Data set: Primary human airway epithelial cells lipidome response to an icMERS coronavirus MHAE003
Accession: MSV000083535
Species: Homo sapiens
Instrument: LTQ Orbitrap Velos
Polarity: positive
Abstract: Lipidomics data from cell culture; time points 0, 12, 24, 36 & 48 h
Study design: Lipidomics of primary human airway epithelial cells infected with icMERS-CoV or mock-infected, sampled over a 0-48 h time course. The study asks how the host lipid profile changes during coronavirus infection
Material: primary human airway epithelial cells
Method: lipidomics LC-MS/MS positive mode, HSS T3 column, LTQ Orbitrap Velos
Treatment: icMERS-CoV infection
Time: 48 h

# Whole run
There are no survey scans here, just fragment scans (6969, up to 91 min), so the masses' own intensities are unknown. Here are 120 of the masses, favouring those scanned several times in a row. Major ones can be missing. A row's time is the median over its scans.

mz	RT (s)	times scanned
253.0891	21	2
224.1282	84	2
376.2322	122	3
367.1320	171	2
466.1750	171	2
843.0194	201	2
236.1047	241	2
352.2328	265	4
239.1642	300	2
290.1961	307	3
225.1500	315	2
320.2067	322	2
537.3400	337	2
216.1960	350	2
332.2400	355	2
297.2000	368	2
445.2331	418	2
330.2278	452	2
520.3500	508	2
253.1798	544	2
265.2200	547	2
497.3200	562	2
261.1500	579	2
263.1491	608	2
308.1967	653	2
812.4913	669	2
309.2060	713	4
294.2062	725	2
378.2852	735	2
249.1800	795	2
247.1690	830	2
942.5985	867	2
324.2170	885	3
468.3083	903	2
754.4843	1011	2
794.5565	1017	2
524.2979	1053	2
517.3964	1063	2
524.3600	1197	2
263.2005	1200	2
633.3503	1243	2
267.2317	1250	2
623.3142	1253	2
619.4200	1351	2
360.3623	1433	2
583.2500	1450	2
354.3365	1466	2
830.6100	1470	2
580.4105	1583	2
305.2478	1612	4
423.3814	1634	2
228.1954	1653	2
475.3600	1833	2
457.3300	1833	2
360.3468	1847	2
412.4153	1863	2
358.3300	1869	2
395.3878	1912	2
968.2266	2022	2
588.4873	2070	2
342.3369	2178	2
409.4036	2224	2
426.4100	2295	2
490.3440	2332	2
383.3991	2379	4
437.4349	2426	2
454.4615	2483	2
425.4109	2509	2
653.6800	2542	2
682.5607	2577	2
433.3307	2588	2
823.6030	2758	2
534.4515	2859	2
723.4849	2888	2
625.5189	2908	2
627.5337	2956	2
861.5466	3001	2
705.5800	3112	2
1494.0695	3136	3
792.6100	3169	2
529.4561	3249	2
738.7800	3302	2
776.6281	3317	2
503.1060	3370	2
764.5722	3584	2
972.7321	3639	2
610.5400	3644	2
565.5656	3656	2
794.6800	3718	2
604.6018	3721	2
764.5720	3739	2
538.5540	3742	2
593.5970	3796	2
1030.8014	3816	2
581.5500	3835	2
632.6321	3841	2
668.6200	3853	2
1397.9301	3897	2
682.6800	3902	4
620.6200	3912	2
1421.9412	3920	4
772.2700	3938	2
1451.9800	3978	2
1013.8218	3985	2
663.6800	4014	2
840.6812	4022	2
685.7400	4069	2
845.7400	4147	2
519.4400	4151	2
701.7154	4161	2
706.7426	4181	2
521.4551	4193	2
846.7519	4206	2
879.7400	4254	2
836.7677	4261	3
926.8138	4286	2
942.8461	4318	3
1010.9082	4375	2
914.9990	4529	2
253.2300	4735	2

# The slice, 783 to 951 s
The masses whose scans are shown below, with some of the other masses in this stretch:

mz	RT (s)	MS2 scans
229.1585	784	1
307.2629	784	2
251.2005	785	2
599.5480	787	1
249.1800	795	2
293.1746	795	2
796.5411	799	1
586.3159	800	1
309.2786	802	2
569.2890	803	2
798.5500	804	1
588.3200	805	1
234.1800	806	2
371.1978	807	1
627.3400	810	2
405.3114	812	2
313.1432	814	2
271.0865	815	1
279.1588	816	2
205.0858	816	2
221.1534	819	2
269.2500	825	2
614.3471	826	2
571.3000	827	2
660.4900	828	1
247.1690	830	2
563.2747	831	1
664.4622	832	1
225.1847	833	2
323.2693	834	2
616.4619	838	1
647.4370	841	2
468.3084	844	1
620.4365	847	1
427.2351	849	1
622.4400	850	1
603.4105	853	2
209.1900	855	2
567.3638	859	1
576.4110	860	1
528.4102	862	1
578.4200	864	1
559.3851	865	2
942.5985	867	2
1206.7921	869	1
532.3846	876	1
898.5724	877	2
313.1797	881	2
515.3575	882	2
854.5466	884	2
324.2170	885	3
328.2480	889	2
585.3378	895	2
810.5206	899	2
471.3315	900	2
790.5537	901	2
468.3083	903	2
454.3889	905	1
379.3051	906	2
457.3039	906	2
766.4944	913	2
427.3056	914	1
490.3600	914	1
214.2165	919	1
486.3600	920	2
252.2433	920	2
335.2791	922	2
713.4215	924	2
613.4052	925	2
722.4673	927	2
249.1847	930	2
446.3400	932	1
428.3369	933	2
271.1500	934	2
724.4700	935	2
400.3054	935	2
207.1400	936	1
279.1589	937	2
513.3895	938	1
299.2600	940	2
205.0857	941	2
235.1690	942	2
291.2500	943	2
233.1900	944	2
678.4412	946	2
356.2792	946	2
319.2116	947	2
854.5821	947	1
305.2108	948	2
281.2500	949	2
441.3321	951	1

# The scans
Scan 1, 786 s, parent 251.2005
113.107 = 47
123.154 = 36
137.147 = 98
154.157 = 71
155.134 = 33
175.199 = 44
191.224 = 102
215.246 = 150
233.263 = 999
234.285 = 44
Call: Composition C16H27O2+; not identified further. A better scan would help confirm this. Much of the strong signal is not assigned to this ion.

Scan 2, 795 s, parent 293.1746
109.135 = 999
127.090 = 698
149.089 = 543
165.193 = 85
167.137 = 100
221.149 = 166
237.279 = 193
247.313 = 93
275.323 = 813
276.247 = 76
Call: Composition C17H25O4+; not identified further. A better scan would help confirm this. Much of the strong signal is not assigned to this ion.

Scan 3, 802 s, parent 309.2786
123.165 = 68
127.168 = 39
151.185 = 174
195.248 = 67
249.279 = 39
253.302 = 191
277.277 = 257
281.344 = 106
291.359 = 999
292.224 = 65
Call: Composition C20H37O2+; not identified further. A better scan would help confirm this. Much of the strong signal is not assigned to this ion.

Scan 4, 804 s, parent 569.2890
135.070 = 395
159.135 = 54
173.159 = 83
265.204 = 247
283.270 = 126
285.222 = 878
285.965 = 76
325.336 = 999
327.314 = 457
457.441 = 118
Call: Best ion formula, uncertain: C36H41O6+. A better scan would help confirm this. Much of the strong signal is not assigned to this ion.

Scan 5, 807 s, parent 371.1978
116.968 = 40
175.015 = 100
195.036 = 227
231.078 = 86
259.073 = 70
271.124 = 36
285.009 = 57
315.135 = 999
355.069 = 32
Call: Precursor loses C4H8 to 315.135. Tentative formulas, best first: C19H32O5P+, score 0.36.

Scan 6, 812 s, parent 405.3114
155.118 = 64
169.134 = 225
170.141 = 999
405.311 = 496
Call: Best ion formula, uncertain: C24H41N2O3+. A better scan would help confirm this. (p = 0.72).
Fragment ions: m/z 405.311 C24H41N2O3+ precursor | m/z 169.134 C9H17N2O+ | m/z 155.118 C8H15N2O+

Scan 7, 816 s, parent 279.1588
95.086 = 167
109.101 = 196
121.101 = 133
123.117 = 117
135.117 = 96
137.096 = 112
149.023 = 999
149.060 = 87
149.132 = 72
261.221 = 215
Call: Ion C16H23O4+, likely [M+H]+ of C16H22O4; structure open. (p = 0.96). Likely class: Benzene and substituted derivatives.
Candidates for C16H22O4 [M+H]+, with the chance of each: Dibutyl phthalate, CCCCOC(=O)c1ccccc1C(=O)OCCCC: 20% | Diisobutyl phthalate, CC(C)COC(=O)c1ccccc1C(=O)OCC(C)C: 11% | MEHP, CCCCC(CC)COC(=O)c1ccccc1C(=O)O: 6% | Octyl hydrogen phthalate, CCCCCCCCOC(=O)c1ccccc1C(=O)O: 4% | none of these: 59%
Fragment ions: m/z 149.132 C11H17+ | m/z 149.060 C9H9O2+ | m/z 149.023 C8H5O3+ | m/z 137.096 C9H13O+ | m/z 135.117 C10H15+ | m/z 123.117 C9H15+ | m/z 121.101 C9H13+ | m/z 109.101 C8H13+ | m/z 95.086 C7H11+

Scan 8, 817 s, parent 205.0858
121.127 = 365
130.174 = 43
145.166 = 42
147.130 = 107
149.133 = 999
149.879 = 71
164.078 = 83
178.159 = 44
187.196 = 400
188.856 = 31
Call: Composition C12H13O3+; not identified further. A better scan would help confirm this. Much of the strong signal is not assigned to this ion.

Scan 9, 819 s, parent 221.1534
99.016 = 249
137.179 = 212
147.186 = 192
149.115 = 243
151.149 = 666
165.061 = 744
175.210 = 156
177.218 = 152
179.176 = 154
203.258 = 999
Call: Composition C14H21O2+; not identified further. A better scan would help confirm this. Much of the strong signal is not assigned to this ion.

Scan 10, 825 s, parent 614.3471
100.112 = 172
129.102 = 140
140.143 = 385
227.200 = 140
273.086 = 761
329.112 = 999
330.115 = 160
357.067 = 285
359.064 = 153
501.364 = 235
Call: Low-mass fragments fit 140.143 C9H18N+, 129.102 C6H13N2O+, 100.112 C6H14N+.

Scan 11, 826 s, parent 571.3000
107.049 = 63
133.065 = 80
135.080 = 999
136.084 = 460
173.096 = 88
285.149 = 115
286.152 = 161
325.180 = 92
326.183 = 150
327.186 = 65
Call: Low-mass fragments fit 107.049 C7H7O+. Tentative formulas, best first: C31H43N2O8+, score 0.23.

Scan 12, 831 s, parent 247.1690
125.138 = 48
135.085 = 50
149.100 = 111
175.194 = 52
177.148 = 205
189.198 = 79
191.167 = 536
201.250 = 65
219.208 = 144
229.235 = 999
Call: Composition C16H23O2+; not identified further. A better scan would help confirm this. Much of the strong signal is not assigned to this ion.

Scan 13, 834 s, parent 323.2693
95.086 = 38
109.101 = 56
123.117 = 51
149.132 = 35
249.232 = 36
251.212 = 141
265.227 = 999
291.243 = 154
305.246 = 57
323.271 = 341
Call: Precursor loses CH4O to 291.243. Low-mass fragments fit 123.117 C9H15+, 109.101 C8H13+. Tentative formulas, best first: C19H35N2O2+, score 0.49.

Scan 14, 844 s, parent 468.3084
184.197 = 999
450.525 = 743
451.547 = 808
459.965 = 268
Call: Best ion formula, uncertain: C22H47NO7P+. Much of the strong signal is not assigned to this ion.

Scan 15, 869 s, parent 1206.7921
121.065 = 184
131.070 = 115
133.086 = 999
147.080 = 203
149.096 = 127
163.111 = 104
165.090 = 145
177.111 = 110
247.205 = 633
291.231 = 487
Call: No annotation.

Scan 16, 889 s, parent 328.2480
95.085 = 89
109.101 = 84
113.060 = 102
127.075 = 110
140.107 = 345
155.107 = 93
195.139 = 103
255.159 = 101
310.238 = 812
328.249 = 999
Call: Ion C18H34NO4+, likely [M+H]+ of C18H33NO4; structure open. (p = 0.73).
Fragment ions: m/z 328.249 C18H34NO4+ precursor | m/z 310.238 C18H32NO3+ | m/z 255.159 C14H23O4+ | m/z 195.139 C12H19O2+ | m/z 155.107 C9H15O2+ | m/z 140.107 C8H14NO+ | m/z 127.075 C7H11O2+ | m/z 113.060 C6H9O2+ | m/z 109.101 C8H13+ | m/z 95.085 C7H11+

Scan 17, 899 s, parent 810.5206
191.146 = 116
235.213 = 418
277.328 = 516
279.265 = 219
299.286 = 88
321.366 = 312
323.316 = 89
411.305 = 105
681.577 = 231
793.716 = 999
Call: Composition C40H76NO15+; not identified further. A better scan would help confirm this. Much of the strong signal is not assigned to this ion.

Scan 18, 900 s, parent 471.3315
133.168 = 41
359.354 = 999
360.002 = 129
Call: Composition C26H47O7+; not identified further. A better scan would help confirm this.

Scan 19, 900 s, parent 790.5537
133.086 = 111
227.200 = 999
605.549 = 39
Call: Tentatively CCCCCCCCCCCC(=O)OCCOCCOCCOCCOCCOCCOCCOCCOCCOCCOCCOCCOCCO or a related isomer (C38H76O15, [M+NH4]+). A better scan would help confirm this. (p = 0.65).
Fragment ions: m/z 227.200 C14H27O2+ | m/z 133.086 C6H13O3+

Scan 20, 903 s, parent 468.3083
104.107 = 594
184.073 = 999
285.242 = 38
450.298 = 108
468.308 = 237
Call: [M+H]+ of LPC 14:0, C22H46NO7P (rule-based lipid annotation).
Fragment ions: m/z 468.308 C22H47NO7P+ precursor | m/z 450.298 C22H45NO6P+ | m/z 184.073 C5H15NO4P+ | m/z 104.107 C5H14NO+

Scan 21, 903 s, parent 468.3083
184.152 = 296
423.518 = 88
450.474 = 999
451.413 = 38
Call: Best ion formula, uncertain: C22H47NO7P+. Much of the strong signal is not assigned to this ion.

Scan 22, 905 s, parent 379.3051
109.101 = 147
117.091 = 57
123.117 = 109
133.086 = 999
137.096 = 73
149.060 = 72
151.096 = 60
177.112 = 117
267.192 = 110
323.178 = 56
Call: Ion C20H43O6+, likely [M+H]+ of C20H42O6; structure open. (p = 0.99). Likely class: Organooxygen compounds.
Candidates for C20H42O6 [M+H]+, with the chance of each: 2-[2-[2-[2-(2-decoxyethoxy)ethoxy]ethoxy]ethoxy]ethanol, CCCCCCCCCCOCCOCCOCCOCCOCCO: 38% | CCCCCCC(C)CCOCCOCCOCCOCCOCCO: 3% | none of these: 59%
Fragment ions: m/z 177.112 C8H17O4+ | m/z 151.096 C6H15O4+ | m/z 137.096 C9H13O+ | m/z 133.086 C6H13O3+ | m/z 123.117 C9H15+ | m/z 117.091 C6H13O2+ | m/z 109.101 C8H13+

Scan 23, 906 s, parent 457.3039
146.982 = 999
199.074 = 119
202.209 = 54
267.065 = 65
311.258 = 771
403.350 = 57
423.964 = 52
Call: Tentative formulas, best first: C23H47NaO5P+, score 0.11.

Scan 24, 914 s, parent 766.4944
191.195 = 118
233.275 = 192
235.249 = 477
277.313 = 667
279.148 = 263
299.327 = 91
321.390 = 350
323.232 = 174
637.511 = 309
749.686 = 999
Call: Composition C38H72NO14+; not identified further. A better scan would help confirm this. Much of the strong signal is not assigned to this ion.

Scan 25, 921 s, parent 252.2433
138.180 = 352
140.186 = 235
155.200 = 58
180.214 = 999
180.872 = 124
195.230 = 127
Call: Composition C15H30N3+; not identified further. A better scan would help confirm this. Much of the strong signal is not assigned to this ion.

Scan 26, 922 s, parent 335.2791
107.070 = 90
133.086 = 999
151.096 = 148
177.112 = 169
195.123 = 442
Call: Tentatively 2-[2-[2-(2-decoxyethoxy)ethoxy]ethoxy]ethanol, CCCCCCCCCCOCCOCCOCCOCCO or a related isomer (C18H38O5, [M+H]+). (p = 0.63). Likely class: Organooxygen compounds.
Fragment ions: m/z 195.123 C8H19O5+ | m/z 151.096 C6H15O4+ | m/z 107.070 C4H11O3+

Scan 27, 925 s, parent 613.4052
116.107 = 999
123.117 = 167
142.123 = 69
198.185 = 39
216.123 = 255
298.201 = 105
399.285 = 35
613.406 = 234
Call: Ion C32H57N2O9+, likely [M+H]+ of C32H56N2O9; structure open. (p = 0.77).
Fragment ions: m/z 613.406 C32H57N2O9+ precursor | m/z 298.201 C16H28NO4+ | m/z 216.123 C10H18NO4+ | m/z 142.123 C8H16NO+ | m/z 123.117 C9H15+ | m/z 116.107 C6H14NO+

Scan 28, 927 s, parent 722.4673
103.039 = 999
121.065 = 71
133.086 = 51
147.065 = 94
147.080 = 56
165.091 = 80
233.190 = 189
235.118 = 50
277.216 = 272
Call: Tentatively CC(C)(C)CC(C)(C)c1ccc(OCCOCCOCCOCCOCCOCCOCCOCCOCCOCCOCC(=O)O)cc1 (C36H64O13, [M+NH4]+). (p = 0.54).
Candidates for C36H64O13 [M+NH4]+, with the chance of each: CC(C)(C)CC(C)(C)c1ccc(OCCOCCOCCOCCOCCOCCOCCOCCOCCOCCOCC(=O)O)cc1: 54% | CCCCCCCCc1ccc(OCCOCCOCCOCCOCCOCCOCCOCCOCCOCCOCC(=O)O)cc1: 14% | none of these: 32%
Fragment ions: m/z 277.216 C18H29O2+ | m/z 235.118 C10H19O6+ | m/z 233.190 C16H25O+ | m/z 165.091 C10H13O2+ | m/z 147.080 C10H11O+ | m/z 147.065 C6H11O4+ | m/z 133.086 C6H13O3+ | m/z 121.065 C8H9O+ | m/z 103.039 C4H7O3+

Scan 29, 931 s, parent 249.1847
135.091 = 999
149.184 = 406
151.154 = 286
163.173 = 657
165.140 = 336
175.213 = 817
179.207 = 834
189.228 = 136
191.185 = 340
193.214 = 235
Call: Composition C16H25O2+; not identified further. A better scan would help confirm this. Much of the strong signal is not assigned to this ion.

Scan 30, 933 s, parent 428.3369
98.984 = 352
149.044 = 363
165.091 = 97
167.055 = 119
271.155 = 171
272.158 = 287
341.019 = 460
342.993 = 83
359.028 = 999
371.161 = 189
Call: Reads as siloxane background ion. (p = 0.95)

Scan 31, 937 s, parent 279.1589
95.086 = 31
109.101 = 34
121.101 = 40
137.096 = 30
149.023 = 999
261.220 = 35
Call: C16H22O4, [M+H]+: Dibutyl phthalate or an isomer (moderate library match). CCCCOC(=O)c1ccccc1C(=O)OCCCC. Class: Benzene and substituted derivatives.
Fragment ions: m/z 149.023 C8H5O3+ | m/z 137.096 C9H13O+ | m/z 121.101 C9H13+ | m/z 109.101 C8H13+ | m/z 95.086 C7H11+

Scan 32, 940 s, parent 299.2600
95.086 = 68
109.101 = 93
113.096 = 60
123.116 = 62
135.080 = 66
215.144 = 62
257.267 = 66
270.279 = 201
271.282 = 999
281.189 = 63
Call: Low-mass fragments fit 113.096 C7H13O+, 109.101 C8H13+, 95.086 C7H11+.

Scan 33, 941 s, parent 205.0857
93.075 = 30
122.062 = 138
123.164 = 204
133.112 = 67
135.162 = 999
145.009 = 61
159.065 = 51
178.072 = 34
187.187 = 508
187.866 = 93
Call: Composition C12H13O3+; not identified further. A better scan would help confirm this. Much of the strong signal is not assigned to this ion.

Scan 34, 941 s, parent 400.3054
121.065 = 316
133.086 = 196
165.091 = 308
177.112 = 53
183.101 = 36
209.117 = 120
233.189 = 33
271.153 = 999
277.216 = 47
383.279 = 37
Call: Likely Triton X-45(n=4), CC(C)(C)CC(C)(C)c1ccc(OCCOCCOCCOCCO)cc1 (C22H38O5, [M+NH4]+). (p = 0.74).
Candidates for C22H38O5 [M+NH4]+, with the chance of each: Triton X-45(n=4), CC(C)(C)CC(C)(C)c1ccc(OCCOCCOCCOCCO)cc1: 74% | CCCCCC(C)(C)c1ccc(OCCOCCOCCOCCO)cc1: 4% | none of these: 22%
Fragment ions: m/z 271.153 C14H23O5+ | m/z 209.117 C12H17O3+ | m/z 165.091 C10H13O2+ | m/z 121.065 C8H9O+

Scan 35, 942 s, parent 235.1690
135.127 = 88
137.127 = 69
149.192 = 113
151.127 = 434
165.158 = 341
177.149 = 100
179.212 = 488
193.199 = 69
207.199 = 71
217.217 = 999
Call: Composition C15H23O2+; not identified further. A better scan would help confirm this. Much of the strong signal is not assigned to this ion.

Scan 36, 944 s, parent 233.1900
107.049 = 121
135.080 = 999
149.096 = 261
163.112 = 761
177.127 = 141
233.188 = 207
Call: Composition C16H25O+; not identified further. (p = 1.00).
Candidates for C16H24O [M+H]+, with the chance of each: 6-ethoxy-1,1,4,4-tetramethyl-2,3-dihydronaphthalene, CCOc1ccc2c(c1)C(C)(C)CCC2(C)C: 6% | 3-ethyl-5,5,8,8-tetramethyl-6,7-dihydronaphthalen-2-ol, CCc1cc2c(cc1O)C(C)(C)CCC2(C)C: 5% | none of these: 89%
Fragment ions: m/z 233.188 C16H25O+ precursor | m/z 177.127 C12H17O+ | m/z 163.112 C11H15O+ | m/z 149.096 C10H13O+ | m/z 135.080 C9H11O+ | m/z 107.049 C7H7O+

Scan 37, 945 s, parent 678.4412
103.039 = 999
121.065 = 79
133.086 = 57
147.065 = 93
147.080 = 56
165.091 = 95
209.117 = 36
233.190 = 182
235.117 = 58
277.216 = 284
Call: Ion C34H64NO12+, likely [M+NH4]+ of C34H60O12; structure open. (p = 0.99).
Candidates for C34H60O12 [M+NH4]+, with the chance of each: CC(C)(C)CC(C)(C)c1ccc(OCCOCCOCCOCCOCCOCCOCCOCCOCCOCC(=O)O)cc1 (in silico): 14% | CCCCCCCCc1ccc(OCCOCCOCCOCCOCCOCCOCCOCCOCCOCC(=O)O)cc1: 14% | none of these: 72%
Fragment ions: m/z 277.216 C18H29O2+ | m/z 235.117 C10H19O6+ | m/z 233.190 C16H25O+ | m/z 165.091 C10H13O2+ | m/z 147.080 C10H11O+ | m/z 147.065 C6H11O4+ | m/z 133.086 C6H13O3+ | m/z 121.065 C8H9O+ | m/z 103.039 C4H7O3+

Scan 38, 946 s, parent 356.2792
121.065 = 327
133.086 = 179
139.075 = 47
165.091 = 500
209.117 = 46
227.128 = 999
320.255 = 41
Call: Composition C20H38NO4+; not identified further. (p = 1.00). Likely class: Benzene and substituted derivatives.
Fragment ions: m/z 227.128 C12H19O4+ | m/z 165.091 C10H13O2+ | m/z 139.075 C8H11O2+ | m/z 121.065 C8H9O+

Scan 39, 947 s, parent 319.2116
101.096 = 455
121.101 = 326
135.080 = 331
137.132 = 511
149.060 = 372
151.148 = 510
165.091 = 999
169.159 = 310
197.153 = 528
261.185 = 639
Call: Low-mass fragments fit 169.159 C11H21O+, 151.148 C11H19+, 137.132 C10H17+, 101.096 C6H13O+. Tentative formulas, best first: C17H27N4O2+, score 0.10.

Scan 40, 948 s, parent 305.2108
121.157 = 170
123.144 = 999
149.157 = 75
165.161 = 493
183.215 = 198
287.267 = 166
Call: Composition C19H29O3+; not identified further. A better scan would help confirm this. Much of the strong signal is not assigned to this ion.

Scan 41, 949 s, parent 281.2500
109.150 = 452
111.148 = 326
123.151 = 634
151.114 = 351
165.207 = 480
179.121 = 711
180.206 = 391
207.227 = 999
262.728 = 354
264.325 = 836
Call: No confident match or formula.

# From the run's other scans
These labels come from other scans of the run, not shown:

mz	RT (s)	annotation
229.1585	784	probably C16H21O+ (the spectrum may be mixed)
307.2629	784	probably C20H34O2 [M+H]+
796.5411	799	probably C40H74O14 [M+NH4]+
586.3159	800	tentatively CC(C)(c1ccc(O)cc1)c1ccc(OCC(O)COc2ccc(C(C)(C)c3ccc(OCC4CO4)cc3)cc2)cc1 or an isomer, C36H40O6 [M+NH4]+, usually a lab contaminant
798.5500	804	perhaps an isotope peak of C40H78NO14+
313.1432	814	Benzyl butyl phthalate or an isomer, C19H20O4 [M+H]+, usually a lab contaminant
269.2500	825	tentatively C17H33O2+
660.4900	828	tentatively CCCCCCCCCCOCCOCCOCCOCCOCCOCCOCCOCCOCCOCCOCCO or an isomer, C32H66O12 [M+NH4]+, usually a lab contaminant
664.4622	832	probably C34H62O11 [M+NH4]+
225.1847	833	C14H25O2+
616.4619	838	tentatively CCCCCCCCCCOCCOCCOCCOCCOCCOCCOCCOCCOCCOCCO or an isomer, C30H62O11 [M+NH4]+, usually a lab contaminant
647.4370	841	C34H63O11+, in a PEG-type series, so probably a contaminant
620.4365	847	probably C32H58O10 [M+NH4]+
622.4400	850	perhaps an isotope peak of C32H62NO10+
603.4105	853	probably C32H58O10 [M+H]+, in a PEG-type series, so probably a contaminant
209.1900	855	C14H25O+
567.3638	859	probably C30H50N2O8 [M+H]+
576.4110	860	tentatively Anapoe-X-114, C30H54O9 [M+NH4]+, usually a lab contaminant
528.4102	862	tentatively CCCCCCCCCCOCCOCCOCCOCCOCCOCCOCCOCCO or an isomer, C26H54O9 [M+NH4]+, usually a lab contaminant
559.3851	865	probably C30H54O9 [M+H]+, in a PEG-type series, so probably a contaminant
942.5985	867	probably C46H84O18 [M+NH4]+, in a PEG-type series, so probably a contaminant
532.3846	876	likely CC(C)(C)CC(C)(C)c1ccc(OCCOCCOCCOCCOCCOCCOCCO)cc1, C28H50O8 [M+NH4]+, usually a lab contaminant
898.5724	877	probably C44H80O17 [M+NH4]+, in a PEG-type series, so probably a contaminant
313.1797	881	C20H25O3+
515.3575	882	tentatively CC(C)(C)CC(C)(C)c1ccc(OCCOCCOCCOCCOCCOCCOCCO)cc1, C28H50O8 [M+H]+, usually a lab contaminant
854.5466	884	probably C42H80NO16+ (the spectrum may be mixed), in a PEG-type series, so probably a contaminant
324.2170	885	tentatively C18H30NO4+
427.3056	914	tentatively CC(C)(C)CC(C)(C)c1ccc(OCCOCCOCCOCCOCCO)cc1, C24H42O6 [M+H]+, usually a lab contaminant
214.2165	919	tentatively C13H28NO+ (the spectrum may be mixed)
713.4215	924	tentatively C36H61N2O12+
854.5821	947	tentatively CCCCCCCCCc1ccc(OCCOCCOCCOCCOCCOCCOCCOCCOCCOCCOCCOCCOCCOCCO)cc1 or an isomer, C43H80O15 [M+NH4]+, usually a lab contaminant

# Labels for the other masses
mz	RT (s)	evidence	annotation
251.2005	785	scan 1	probably C16H27O2+ (the spectrum may be mixed)
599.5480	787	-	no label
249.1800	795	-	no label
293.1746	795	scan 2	probably C17H25O4+ (the spectrum may be mixed)
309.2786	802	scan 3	probably C20H37O2+ (the spectrum may be mixed)
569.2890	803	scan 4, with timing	probably [M+H]+ of the molecule that gives 586.3159 (C36H40O6), usually a lab contaminant
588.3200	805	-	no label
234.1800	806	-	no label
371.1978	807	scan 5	no label
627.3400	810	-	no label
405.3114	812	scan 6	tentatively C24H41N2O3+
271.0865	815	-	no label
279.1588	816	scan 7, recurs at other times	probably C16H22O4 [M+H]+ (perhaps background, or a peak's tail)
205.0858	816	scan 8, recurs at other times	probably C12H13O3+ (the spectrum may be mixed) (perhaps background, or a peak's tail)
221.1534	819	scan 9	probably C14H21O2+ (the spectrum may be mixed)
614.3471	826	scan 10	no label
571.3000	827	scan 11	no label
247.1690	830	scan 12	probably C16H23O2+ (the spectrum may be mixed)
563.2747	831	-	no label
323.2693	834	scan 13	no label
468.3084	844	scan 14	tentatively C22H47NO7P+ (the spectrum may be mixed)
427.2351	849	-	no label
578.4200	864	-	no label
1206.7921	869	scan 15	no label
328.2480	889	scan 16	probably C18H33NO4 [M+H]+
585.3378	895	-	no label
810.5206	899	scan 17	probably C40H76NO15+ (the spectrum may be mixed), in a PEG-type series, so probably a contaminant
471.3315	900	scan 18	probably C26H47O7+, in a PEG-type series, so probably a contaminant
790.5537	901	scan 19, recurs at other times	tentatively CCCCCCCCCCCC(=O)OCCOCCOCCOCCOCCOCCOCCOCCOCCOCCOCCOCCOCCO or an isomer, C38H76O15 [M+NH4]+, usually a lab contaminant (perhaps background, or a peak's tail)
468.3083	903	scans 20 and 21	LPC 14:0, C22H46NO7P [M+H]+
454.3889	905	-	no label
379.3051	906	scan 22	probably C20H42O6 [M+H]+
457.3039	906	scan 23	no label
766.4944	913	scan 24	probably C38H72NO14+ (the spectrum may be mixed), in a PEG-type series, so probably a contaminant
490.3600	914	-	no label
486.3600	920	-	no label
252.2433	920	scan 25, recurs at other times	probably C15H30N3+ (the spectrum may be mixed) (perhaps background, or a peak's tail)
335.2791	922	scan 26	tentatively 2-[2-[2-(2-decoxyethoxy)ethoxy]ethoxy]ethanol or an isomer, C18H38O5 [M+H]+, usually a lab contaminant
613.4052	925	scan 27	probably C32H56N2O9 [M+H]+
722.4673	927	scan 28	tentatively CC(C)(C)CC(C)(C)c1ccc(OCCOCCOCCOCCOCCOCCOCCOCCOCCOCCOCC(=O)O)cc1, C36H64O13 [M+NH4]+, usually a lab contaminant
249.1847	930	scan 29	probably C16H25O2+ (the spectrum may be mixed)
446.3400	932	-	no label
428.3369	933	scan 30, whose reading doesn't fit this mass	no label
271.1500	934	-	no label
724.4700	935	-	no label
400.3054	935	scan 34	likely Triton X-45(n=4), C22H38O5 [M+NH4]+, usually a lab contaminant
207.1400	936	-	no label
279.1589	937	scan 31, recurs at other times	tentatively Dibutyl phthalate or an isomer, C16H22O4 [M+H]+, usually a lab contaminant (perhaps background, or a peak's tail)
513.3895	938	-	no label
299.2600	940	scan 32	no label
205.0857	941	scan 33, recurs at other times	probably C12H13O3+ (the spectrum may be mixed) (perhaps background, or a peak's tail)
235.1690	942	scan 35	probably C15H23O2+ (the spectrum may be mixed)
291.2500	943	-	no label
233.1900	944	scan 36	C16H25O+
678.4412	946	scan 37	probably C34H60O12 [M+NH4]+, in a PEG-type series, so probably a contaminant
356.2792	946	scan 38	C20H38NO4+
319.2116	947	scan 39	no label
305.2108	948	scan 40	probably C19H29O3+ (the spectrum may be mixed)
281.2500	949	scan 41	no label
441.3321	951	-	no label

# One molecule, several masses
- At 800 s, 2 masses probably come from one molecule, tentatively CC(C)(c1ccc(O)cc1)c1ccc(OCC(O)COc2ccc(C(C)(C)c3ccc(OCC4CO4)cc3)cc2)cc1 or an isomer (C36H40O6), usually a lab contaminant: 586.3159 [M+NH4]+ and 569.2890 [M+H]+.